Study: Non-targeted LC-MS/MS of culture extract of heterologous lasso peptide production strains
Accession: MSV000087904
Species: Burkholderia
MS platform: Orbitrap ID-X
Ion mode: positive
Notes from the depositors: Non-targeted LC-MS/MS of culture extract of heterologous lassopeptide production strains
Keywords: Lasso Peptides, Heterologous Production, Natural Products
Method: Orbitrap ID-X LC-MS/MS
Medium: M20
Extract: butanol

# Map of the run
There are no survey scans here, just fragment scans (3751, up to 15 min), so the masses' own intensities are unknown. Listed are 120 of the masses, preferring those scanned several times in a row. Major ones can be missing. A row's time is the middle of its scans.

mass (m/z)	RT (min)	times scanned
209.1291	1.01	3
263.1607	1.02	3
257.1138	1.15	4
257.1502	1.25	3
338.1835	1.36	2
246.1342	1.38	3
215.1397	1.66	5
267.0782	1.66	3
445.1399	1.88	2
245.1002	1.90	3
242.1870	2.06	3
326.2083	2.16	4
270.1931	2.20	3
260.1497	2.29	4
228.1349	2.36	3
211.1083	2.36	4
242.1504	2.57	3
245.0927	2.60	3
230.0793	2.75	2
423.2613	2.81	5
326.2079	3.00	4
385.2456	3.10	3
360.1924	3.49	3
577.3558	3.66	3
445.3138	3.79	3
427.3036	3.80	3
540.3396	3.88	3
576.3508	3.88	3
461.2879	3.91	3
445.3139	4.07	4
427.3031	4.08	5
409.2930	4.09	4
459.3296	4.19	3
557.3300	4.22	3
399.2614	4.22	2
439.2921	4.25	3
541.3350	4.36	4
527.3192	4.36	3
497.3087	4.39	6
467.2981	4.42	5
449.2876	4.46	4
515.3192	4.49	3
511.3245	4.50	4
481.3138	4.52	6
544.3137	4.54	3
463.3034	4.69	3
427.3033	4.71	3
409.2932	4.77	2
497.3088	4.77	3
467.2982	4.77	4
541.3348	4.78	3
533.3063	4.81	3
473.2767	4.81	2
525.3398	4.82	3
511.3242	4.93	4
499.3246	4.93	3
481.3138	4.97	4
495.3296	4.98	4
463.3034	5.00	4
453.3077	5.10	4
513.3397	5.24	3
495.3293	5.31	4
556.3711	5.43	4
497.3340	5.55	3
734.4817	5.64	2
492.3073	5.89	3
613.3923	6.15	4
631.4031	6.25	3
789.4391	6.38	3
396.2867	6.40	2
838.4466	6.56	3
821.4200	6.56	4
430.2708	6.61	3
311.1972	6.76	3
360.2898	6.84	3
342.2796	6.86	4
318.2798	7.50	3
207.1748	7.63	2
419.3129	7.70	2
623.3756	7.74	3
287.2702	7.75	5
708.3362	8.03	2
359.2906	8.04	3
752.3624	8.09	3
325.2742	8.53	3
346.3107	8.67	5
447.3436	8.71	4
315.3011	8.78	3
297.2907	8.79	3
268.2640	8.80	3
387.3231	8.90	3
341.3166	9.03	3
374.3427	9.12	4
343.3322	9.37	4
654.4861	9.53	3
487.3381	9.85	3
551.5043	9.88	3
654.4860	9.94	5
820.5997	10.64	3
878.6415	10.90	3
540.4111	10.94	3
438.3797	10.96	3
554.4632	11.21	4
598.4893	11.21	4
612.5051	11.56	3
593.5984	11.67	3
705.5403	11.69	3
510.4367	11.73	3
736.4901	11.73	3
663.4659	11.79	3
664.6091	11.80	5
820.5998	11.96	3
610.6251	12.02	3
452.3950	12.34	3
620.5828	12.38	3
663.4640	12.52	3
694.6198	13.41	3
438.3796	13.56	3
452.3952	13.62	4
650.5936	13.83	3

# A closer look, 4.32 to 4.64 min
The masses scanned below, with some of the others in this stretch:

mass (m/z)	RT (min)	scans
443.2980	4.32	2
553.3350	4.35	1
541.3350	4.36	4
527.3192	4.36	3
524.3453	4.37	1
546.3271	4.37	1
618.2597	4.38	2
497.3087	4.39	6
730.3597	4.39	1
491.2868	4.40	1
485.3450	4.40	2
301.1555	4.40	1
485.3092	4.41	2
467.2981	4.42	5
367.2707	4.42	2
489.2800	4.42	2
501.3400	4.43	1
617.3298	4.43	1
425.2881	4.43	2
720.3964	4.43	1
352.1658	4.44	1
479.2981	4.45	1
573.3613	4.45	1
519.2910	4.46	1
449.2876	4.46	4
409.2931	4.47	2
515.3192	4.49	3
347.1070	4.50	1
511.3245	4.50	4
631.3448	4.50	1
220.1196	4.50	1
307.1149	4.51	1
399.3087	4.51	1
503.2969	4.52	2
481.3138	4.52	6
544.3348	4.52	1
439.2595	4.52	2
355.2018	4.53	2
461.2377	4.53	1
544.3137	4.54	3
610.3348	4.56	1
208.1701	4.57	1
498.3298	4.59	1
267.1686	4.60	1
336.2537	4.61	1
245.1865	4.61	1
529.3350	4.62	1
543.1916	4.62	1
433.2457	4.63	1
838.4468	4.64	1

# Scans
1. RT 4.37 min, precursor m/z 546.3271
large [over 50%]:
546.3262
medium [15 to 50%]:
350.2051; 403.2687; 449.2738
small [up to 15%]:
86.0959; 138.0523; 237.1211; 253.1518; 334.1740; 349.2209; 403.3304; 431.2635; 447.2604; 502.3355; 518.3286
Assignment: Ion C26H45N5NaO6+, likely [M+Na]+ of C26H45N5O6; structure open. Estimated probability 1.00. Likely class: Polypeptides.
Assigned peaks: 86.0959: C5H12N+; 138.0523: C5H9NNaO2+; 237.1211: C10H18N2NaO3+; 334.1740: C15H25N3NaO4+; 349.2209: C16H30N4NaO3+; 449.2738: C21H38N4NaO5+ loss of C5H7NO; 546.3262: C26H45N5NaO6+ (precursor)
Possible structures for C26H45N5O6 [M+Na]+ (probability): CCC(C)C(N)C(=O)NC(C(=O)N1CCCC1C(=O)NC(C(=O)N1CCCC1C(=O)O)C(C)C)C(C)C (in silico) (0.13); CC(C)CC(NC(=O)C(N)C(C)C)C(=O)N1CCCC1C(=O)NC(C(=O)N1CCCC1C(=O)O)C(C)C (0.09); CC(C)CC(N)C(=O)NC(C(=O)N1CCCC1C(=O)NC(C(=O)N1CCCC1C(=O)O)C(C)C)C(C)C (in silico) (0.05); not listed (0.73)

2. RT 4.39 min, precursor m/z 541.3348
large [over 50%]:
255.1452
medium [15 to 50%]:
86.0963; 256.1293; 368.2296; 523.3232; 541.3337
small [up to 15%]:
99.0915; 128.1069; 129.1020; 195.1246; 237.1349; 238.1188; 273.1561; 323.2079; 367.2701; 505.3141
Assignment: Ion C25H45N6O7+, likely [M+H]+ of C25H44N6O7; structure open. This scan alone may not settle the call. Estimated probability 0.84.
Assigned peaks: 86.0963: C5H12N+; 99.0915: C5H11N2+; 237.1349: C11H17N4O2+; 238.1188: C11H16N3O3+; 255.1452: C11H19N4O3+; 256.1293: C11H18N3O4+; 368.2296: C17H30N5O4+; 523.3232: C25H43N6O6+ loss of H2O; 541.3337: C25H45N6O7+ (precursor)

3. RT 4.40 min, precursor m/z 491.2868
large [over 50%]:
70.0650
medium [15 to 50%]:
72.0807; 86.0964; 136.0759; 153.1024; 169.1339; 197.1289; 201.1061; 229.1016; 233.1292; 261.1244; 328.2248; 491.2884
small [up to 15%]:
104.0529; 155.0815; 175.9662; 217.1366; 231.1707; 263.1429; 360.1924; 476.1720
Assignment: Ion C25H39N4O6+, likely [M+H]+ of C25H38N4O6; structure open. Estimated probability 0.99. Likely class: Polypeptides.
Assigned peaks: 70.0650: C4H8N+; 72.0807: C4H10N+; 86.0964: C5H12N+; 136.0759: C8H10NO+; 153.1024: C8H13N2O+; 169.1339: C9H17N2O+; 197.1289: C10H17N2O2+; 229.1016: C18H13+; 231.1707: C11H23N2O3+; 233.1292: C13H17N2O2+; 261.1244: C14H17N2O3+; 263.1429: C19H19O+; 360.1924: C19H26N3O4+; 491.2884: C25H39N4O6+ (precursor)

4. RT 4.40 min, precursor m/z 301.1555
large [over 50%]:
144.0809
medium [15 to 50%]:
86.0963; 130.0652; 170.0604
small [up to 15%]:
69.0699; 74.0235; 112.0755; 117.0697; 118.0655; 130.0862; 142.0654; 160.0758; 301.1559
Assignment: The ion is C17H21N2O3+. Estimated probability 0.99.
Assigned peaks: 74.0235: C2H4NO2+; 86.0963: C5H12N+; 130.0652: C9H8N+; 144.0809: C10H10N+; 170.0604: C11H8NO+; 301.1559: C17H21N2O3+ (precursor)

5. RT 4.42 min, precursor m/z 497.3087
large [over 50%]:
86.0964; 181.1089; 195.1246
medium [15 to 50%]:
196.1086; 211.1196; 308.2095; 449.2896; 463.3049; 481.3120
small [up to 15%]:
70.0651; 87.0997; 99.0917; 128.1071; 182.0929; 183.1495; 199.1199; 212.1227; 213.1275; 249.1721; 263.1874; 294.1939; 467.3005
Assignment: Ion formula probably C23H41N6O6+. This scan alone may not settle the call. Estimated probability 0.73.
Assigned peaks: 70.0651: C4H8N+; 86.0964: C5H12N+; 99.0917: C5H11N2+; 128.1071: C7H14NO+; 181.1089: C8H13N4O+; 182.0929: C8H12N3O2+; 195.1246: C9H15N4O+; 196.1086: C9H14N3O2+; 199.1199: C8H15N4O2+; 211.1196: C9H15N4O2+; 263.1874: C14H23N4O+

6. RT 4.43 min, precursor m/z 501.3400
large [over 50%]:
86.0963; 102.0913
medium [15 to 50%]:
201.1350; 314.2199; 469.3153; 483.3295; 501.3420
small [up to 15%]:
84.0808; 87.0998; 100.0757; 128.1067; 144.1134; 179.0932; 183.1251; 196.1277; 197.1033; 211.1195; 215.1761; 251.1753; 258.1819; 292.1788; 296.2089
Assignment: Ion formula probably C23H45N6O6+. Estimated probability 0.60.
Assigned peaks: 84.0808: C5H10N+; 86.0963: C5H12N+; 100.0757: C5H10NO+; 102.0913: C5H12NO+; 128.1067: C7H14NO+; 144.1134: C6H14N3O+; 179.0932: C8H11N4O+; 197.1033: C8H13N4O2+; 201.1350: C8H17N4O2+; 211.1195: C9H15N4O2+; 215.1761: C11H23N2O2+; 251.1753: C14H23N2O2+; 258.1819: C12H24N3O3+; 296.2089: C14H26N5O2+; 469.3153: C22H41N6O5+ loss of CH4O; 483.3295: C23H43N6O5+ loss of H2O; 501.3420: C23H45N6O6+ (precursor)

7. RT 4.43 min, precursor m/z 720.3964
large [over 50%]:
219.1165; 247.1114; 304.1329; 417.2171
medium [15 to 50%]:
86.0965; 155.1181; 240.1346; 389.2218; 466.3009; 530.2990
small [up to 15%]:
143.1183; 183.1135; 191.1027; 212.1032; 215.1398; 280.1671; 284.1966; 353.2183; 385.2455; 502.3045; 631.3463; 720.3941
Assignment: Fragments with one fitting formula: 155.1181 C8H15N2O+, 143.1183 C7H15N2O+, 86.0965 C5H12N+. Commonly read as 86.0965 (leucine or isoleucine immonium), though other structures fit. Formula: undetermined. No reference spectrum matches.

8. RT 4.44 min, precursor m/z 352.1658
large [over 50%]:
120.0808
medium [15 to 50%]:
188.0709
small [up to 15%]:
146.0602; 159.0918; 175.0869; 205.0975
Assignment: Putatively H-phe-trp-oh (C20H21N3O3, [M+H]+): NC(Cc1ccccc1)C(=O)NC(Cc1c[nH]c2ccccc12)C(=O)O.
Assigned peaks: 120.0808: C8H10N+ phenylalanine immonium; 146.0602: C9H8NO+; 159.0918: C10H11N2+ tryptophan immonium; 175.0869: C10H11N2O+; 188.0709: C11H10NO2+ (*C(Cc1c[nH]c2ccccc12)C(=O)O); 205.0975: C11H13N2O2+ (*NC(Cc1c[nH]c2ccccc12)C(=O)O)

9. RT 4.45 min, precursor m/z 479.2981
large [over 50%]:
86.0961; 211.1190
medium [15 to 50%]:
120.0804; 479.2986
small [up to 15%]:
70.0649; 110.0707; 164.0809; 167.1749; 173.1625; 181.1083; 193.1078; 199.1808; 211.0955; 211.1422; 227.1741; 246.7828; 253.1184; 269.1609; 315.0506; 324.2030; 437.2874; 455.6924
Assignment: Ion formula probably C23H39N6O5+. This ion alone may not settle the call. Estimated probability 0.73.
Assigned peaks: 70.0649: C4H8N+; 86.0961: C5H12N+; 120.0804: C8H10N+; 181.1083: C8H13N4O+; 199.1808: C11H23N2O+; 211.1190: C9H15N4O2+; 253.1184: C12H17N2O4+; 324.2030: C15H26N5O3+; 479.2986: C23H39N6O5+ (precursor)

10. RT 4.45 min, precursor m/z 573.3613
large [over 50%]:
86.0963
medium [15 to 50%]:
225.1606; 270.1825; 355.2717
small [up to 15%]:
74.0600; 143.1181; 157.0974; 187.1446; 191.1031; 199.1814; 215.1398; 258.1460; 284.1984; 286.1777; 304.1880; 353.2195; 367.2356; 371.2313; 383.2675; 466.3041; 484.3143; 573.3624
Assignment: Ion C26H49N6O8+, likely [M+H]+ of C26H48N6O8; structure open. Estimated probability 1.00.
Assigned peaks: 86.0963: C5H12N+; 143.1181: C7H15N2O+; 157.0974: C7H13N2O2+; 187.1446: C9H19N2O2+; 199.1814: C11H23N2O+; 215.1398: C10H19N2O3+; 225.1606: C12H21N2O2+; 383.2675: C21H37NO5+•; 484.3143: C23H42N5O6+ loss of C3H7NO2; 573.3624: C26H49N6O8+ (precursor)

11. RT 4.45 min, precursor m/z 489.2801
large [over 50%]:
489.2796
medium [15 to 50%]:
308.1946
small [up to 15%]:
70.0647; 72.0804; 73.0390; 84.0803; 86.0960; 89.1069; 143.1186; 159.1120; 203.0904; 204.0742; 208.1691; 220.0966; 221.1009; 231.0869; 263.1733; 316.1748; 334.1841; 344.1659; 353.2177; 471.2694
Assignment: Ion C22H38N6NaO5+, likely [M+Na]+ of C22H38N6O5; structure open. Estimated probability 0.98.
Assigned peaks: 70.0647: C4H8N+; 72.0804: C4H10N+; 73.0390: C2H5N2O+; 84.0803: C5H10N+; 86.0960: C5H12N+; 89.1069: C4H13N2+; 143.1186: C7H15N2O+; 159.1120: C7H15N2O2+; 203.0904: C8H12N4NaO+; 204.0742: C8H11N3NaO2+; 208.1691: C13H22NO+; 220.0966: C12H14NO3+; 221.1009: C8H14N4NaO2+; 263.1733: C13H24N2NaO2+; 308.1946: C14H27N3NaO3+; 316.1748: C14H23N5NaO2+; 334.1841: C14H25N5NaO3+; 471.2694: C22H36N6NaO4+ loss of H2O; 489.2796: C22H38N6NaO5+ (precursor)

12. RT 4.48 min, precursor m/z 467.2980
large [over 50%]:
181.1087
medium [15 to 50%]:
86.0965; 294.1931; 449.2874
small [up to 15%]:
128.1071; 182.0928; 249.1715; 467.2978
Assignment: Comes out with scan 11, and together they fit one molecule, C22H38N6O5, as [M+Na]+ there and [M+H]+ here. So this ion is probably C22H39N6O5+.
Assigned peaks: 86.0965: C5H12N+; 181.1087: C8H13N4O+; 182.0928: C8H12N3O2+; 249.1715: C13H21N4O+; 294.1931: C14H24N5O2+; 449.2874: C22H37N6O4+ loss of H2O; 467.2978: C22H39N6O5+ (precursor)

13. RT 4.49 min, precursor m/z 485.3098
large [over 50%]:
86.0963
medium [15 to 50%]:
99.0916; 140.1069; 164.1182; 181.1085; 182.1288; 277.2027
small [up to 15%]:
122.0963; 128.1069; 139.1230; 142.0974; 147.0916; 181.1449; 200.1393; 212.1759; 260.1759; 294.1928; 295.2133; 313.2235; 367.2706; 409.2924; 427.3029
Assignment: Fragments with one fitting formula: 164.1182 C9H14N3+, 147.0916 C9H11N2+, 140.1069 C8H14NO+, 139.1230 C8H15N2+, 128.1069 C7H14NO+, 122.0963 C8H12N+, 99.0916 C5H11N2+, 86.0963 C5H12N+. Commonly read as 86.0963 (leucine or isoleucine immonium), though other structures fit. Tentative formulas, best first: C22H41N6O6+ 0.09. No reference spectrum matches.

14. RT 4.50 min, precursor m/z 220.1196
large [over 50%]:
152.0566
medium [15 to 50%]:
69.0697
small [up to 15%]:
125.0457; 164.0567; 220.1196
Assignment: The ion is C10H14N5O+. Estimated probability 1.00.
Assigned peaks: 69.0697: C5H9+; 125.0457: C4H5N4O+ loss of C6H9N; 152.0566: C5H6N5O+ loss of C5H8; 164.0567: C6H6N5O+ loss of C4H8; 220.1196: C10H14N5O+ (precursor)

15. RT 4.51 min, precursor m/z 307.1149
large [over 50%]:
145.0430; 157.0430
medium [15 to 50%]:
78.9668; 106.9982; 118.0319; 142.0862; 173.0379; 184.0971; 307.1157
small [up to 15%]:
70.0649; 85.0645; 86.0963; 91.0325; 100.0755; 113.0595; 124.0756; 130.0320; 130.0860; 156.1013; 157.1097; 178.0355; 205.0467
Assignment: Tentative formulas, best first: C12H23N2O3S2+ 0.61. Top candidate: [M+H]+ of C12H22N2O3S2. Under C12H23N2O3S2+: assigned ions: 205.0467 C7H13N2OS2+, 184.0971 C9H14NO3+, 178.0355 C6H12NOS2+, 173.0379 C6H9N2O2S+, 157.0430 C6H9N2OS+, 156.1013 C8H14NO2+, 145.0430 C5H9N2OS+, 142.0862 C7H12NO2+, 130.0860 C6H12NO2+, 130.0320 C5H8NOS+, 124.0756 C7H10NO+, 118.0319 C4H8NOS+, 113.0595 C6H9O2+, 106.9982 C3H7S2+, 100.0755 C5H10NO+, 91.0325 C2H7N2S+, 86.0963 C5H12N+, 85.0645 C5H9O+, 78.9668 CH3S2+, 70.0649 C4H8N+. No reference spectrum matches.

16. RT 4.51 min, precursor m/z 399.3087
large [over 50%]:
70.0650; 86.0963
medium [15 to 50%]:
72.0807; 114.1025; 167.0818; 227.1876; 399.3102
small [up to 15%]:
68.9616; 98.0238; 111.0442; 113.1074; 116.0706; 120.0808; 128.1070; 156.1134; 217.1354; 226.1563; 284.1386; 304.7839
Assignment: Fragments with one fitting formula: 167.0818 C8H11N2O2+, 128.1070 C7H14NO+, 116.0706 C5H10NO2+, 114.1025 C5H12N3+, 113.1074 C6H13N2+, 98.0238 C4H4NO2+, 86.0963 C5H12N+, 72.0807 C4H10N+, 70.0650 C4H8N+. Commonly read as 86.0963 (leucine or isoleucine immonium), 70.0650 (proline immonium), though other structures fit. Tentative formulas, best first: C19H39N6O3+ 0.18. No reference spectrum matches.

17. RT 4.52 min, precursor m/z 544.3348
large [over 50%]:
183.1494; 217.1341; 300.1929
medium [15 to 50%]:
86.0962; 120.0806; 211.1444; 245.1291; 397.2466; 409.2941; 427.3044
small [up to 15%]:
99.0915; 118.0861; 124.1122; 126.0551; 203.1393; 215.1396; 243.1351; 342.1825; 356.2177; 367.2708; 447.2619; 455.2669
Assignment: Ion formula probably C25H46N5O8+. Estimated probability 0.58.
Assigned peaks: 86.0962: C5H12N+; 99.0915: C5H11N2+; 118.0861: C5H12NO2+; 120.0806: C8H10N+; 183.1494: C10H19N2O+; 203.1393: C9H19N2O3+; 211.1444: C11H19N2O2+; 215.1396: C10H19N2O3+; 217.1341: C13H17N2O+; 243.1351: C11H19N2O4+; 245.1291: C14H17N2O2+; 300.1929: C14H26N3O4+; 447.2619: C23H35N4O5+; 455.2669: C25H35N4O4+

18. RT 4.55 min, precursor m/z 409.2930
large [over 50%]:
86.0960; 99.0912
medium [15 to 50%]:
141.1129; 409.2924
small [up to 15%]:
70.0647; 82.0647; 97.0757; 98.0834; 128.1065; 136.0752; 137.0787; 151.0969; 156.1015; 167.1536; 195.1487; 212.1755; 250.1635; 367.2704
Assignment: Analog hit: leupeptin | CC(=O)NC(CC(C)C)C(=O)NC(CC(C)C)C(=O)NC(C=O)CCCN=C(N)N | [M+H]+ | delta -18.0106 | -H2O. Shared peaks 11, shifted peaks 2. Ion formula C20H37N6O3+. Most simply water lost: an anhydro form, or an in-source dehydration ion of the same compound, position undetermined. The link is tentative.
Assigned peaks: 82.0647: C5H8N+; 86.0960: C5H12N+; 99.0912: C5H11N2+; 128.1065: C7H14NO+; 141.1129: C6H13N4+; 156.1015: C8H14NO2+; 167.1536: C10H19N2+; 195.1487: C11H19N2O+; 212.1755: C11H22N3O+; 367.2704: C19H35N4O3+ loss of CH2N2; 409.2924: C20H37N6O3+ (precursor)

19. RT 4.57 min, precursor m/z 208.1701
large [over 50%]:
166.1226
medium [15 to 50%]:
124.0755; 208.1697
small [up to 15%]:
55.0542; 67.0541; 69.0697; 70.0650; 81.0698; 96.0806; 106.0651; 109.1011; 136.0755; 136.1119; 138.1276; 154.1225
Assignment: The ion is C13H22NO+. Estimated probability 0.99.
Assigned peaks: 55.0542: C4H7+; 67.0541: C5H7+; 69.0697: C5H9+; 96.0806: C6H10N+; 109.1011: C8H13+ loss of C5H9NO; 124.0755: C7H10NO+ loss of C6H12; 138.1276: C9H16N+ loss of C4H6O; 166.1226: C10H16NO+ loss of C3H6; 208.1697: C13H22NO+ (precursor)

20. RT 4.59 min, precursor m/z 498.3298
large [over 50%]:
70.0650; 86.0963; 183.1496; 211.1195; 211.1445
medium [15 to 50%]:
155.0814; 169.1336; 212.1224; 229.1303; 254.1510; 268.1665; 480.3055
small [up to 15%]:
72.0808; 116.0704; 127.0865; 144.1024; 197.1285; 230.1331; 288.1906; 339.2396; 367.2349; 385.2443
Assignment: Ion C24H44N5O6+, likely [M+H]+ of C24H43N5O6; structure open. Estimated probability 0.91. Likely class: Polypeptides.
Assigned peaks: 70.0650: C4H8N+; 72.0808: C4H10N+; 86.0963: C5H12N+; 116.0704: C5H10NO2+; 127.0865: C6H11N2O+; 144.1024: C7H14NO2+; 155.0814: C7H11N2O2+; 169.1336: C9H17N2O+; 183.1496: C10H19N2O+; 197.1285: C10H17N2O2+; 211.1195: C9H15N4O2+; 211.1445: C11H19N2O2+; 229.1303: C9H17N4O3+; 268.1665: C13H22N3O3+; 288.1906: C13H26N3O4+; 339.2396: C17H31N4O3+; 367.2349: C18H31N4O4+; 385.2443: C18H33N4O5+

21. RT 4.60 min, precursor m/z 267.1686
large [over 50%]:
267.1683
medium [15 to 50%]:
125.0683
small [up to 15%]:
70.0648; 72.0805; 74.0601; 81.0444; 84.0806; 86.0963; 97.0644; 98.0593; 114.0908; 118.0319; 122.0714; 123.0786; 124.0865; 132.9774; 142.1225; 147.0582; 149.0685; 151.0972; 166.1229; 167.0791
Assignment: Ion formula probably C12H24N2NaO3+. Estimated probability 0.58.
Assigned peaks: 70.0648: C4H8N+; 72.0805: C4H10N+; 74.0601: C3H8NO+; 81.0444: C4H5N2+; 84.0806: C5H10N+; 86.0963: C5H12N+; 97.0644: C6H9O+; 98.0593: C5H8NO+; 114.0908: C6H12NO+; 123.0786: C6H12NaO+; 125.0683: C4H10N2NaO+; 142.1225: C8H16NO+; 149.0685: C6H10N2NaO+; 166.1229: C10H16NO+; 167.0791: C6H12N2NaO2+; 267.1683: C12H24N2NaO3+ (precursor)

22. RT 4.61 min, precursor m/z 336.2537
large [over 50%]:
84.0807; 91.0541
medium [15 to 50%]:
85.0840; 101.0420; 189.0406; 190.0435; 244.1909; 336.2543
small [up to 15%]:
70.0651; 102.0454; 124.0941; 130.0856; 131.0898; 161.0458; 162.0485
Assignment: The ion is C20H34NO3+. Estimated probability 0.98.
Assigned peaks: 70.0651: C4H8N+; 84.0807: C5H10N+; 91.0541: C7H7+; 130.0856: C6H12NO2+; 244.1909: C13H26NO3+ loss of C7H8; 336.2543: C20H34NO3+ (precursor)

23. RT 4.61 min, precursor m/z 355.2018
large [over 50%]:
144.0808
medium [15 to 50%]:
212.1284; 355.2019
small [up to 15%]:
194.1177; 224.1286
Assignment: C21H26N2O3, seen as [M+H]+. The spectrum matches Yohimbine, O(C)C(=O)C1C(O)CCC2CN3CCc4c([nH]c5ccccc45)C3CC21 (MSI level 2).
Assigned peaks: 144.0808: C10H10N+; 194.1177: C11H16NO2+; 212.1284: C11H18NO3+; 224.1286: C12H18NO3+; 355.2019: C21H27N2O3+ (precursor)

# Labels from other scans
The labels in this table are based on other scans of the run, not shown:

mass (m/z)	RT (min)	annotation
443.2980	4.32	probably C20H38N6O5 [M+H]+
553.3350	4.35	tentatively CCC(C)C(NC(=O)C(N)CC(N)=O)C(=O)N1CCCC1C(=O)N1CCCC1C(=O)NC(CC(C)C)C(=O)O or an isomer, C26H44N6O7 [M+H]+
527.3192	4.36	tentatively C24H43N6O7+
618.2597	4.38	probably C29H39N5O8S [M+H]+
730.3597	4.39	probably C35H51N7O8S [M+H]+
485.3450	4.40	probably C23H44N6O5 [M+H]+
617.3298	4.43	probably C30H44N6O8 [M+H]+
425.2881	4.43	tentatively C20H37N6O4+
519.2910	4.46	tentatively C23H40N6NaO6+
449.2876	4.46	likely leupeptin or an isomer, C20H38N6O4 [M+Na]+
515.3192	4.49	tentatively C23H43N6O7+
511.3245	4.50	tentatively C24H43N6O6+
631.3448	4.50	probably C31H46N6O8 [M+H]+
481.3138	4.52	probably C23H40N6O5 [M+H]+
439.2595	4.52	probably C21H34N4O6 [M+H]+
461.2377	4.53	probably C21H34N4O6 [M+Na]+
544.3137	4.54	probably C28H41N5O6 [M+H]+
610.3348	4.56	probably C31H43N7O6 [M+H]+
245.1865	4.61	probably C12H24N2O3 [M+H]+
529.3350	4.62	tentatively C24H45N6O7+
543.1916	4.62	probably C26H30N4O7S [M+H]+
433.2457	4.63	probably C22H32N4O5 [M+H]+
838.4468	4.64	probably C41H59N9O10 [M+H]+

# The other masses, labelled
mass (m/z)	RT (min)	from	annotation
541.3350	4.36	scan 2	probably C25H44N6O7 [M+H]+
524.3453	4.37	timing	probably [M+H]+ of the molecule that gives 546.3271 (C26H45N5O6)
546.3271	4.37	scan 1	probably C26H45N5O6 [M+Na]+
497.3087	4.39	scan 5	tentatively C23H41N6O6+
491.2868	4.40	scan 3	probably C25H38N4O6 [M+H]+
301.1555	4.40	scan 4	C17H21N2O3+
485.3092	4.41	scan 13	unknown
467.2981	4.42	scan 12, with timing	probably [M+H]+ of the molecule that gives 489.2800 (C22H38N6O5)
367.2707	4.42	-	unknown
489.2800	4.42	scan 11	probably C22H38N6O5 [M+Na]+
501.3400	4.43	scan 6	tentatively C23H45N6O6+
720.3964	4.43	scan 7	unknown
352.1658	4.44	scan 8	putatively H-phe-trp-oh, C20H21N3O3 [M+H]+
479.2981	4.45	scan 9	tentatively C23H39N6O5+
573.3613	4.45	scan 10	probably C26H48N6O8 [M+H]+
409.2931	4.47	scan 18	C20H37N6O3+
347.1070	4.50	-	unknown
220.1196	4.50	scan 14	C10H14N5O+
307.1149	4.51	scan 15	unknown
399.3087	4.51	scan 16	unknown
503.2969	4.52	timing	probably [M+Na]+ of the molecule that gives 481.3138 (C23H40N6O5)
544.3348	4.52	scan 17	tentatively C25H46N5O8+
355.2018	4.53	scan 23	putatively Yohimbine, C21H26N2O3 [M+H]+
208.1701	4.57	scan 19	C13H22NO+
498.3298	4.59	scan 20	probably C24H43N5O6 [M+H]+
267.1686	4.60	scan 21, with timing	probably [M+Na]+ of the molecule that gives 245.1865 (C12H24N2O3)
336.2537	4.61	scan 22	C20H34NO3+

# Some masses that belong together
- At 4.37 min, 2 masses probably come from one molecule, C26H45N5O6: 546.3271 [M+Na]+ and 524.3453 [M+H]+.
- At 4.42 min, 2 masses probably come from one molecule, C22H38N6O5: 489.2800 [M+Na]+ and 467.2981 [M+H]+.
- At 4.52 min, 2 masses probably come from one molecule, C23H40N6O5: 481.3138 [M+H]+ and 503.2969 [M+Na]+.
- At 4.61 min, 2 masses probably come from one molecule, C12H24N2O3: 245.1865 [M+H]+ and 267.1686 [M+Na]+.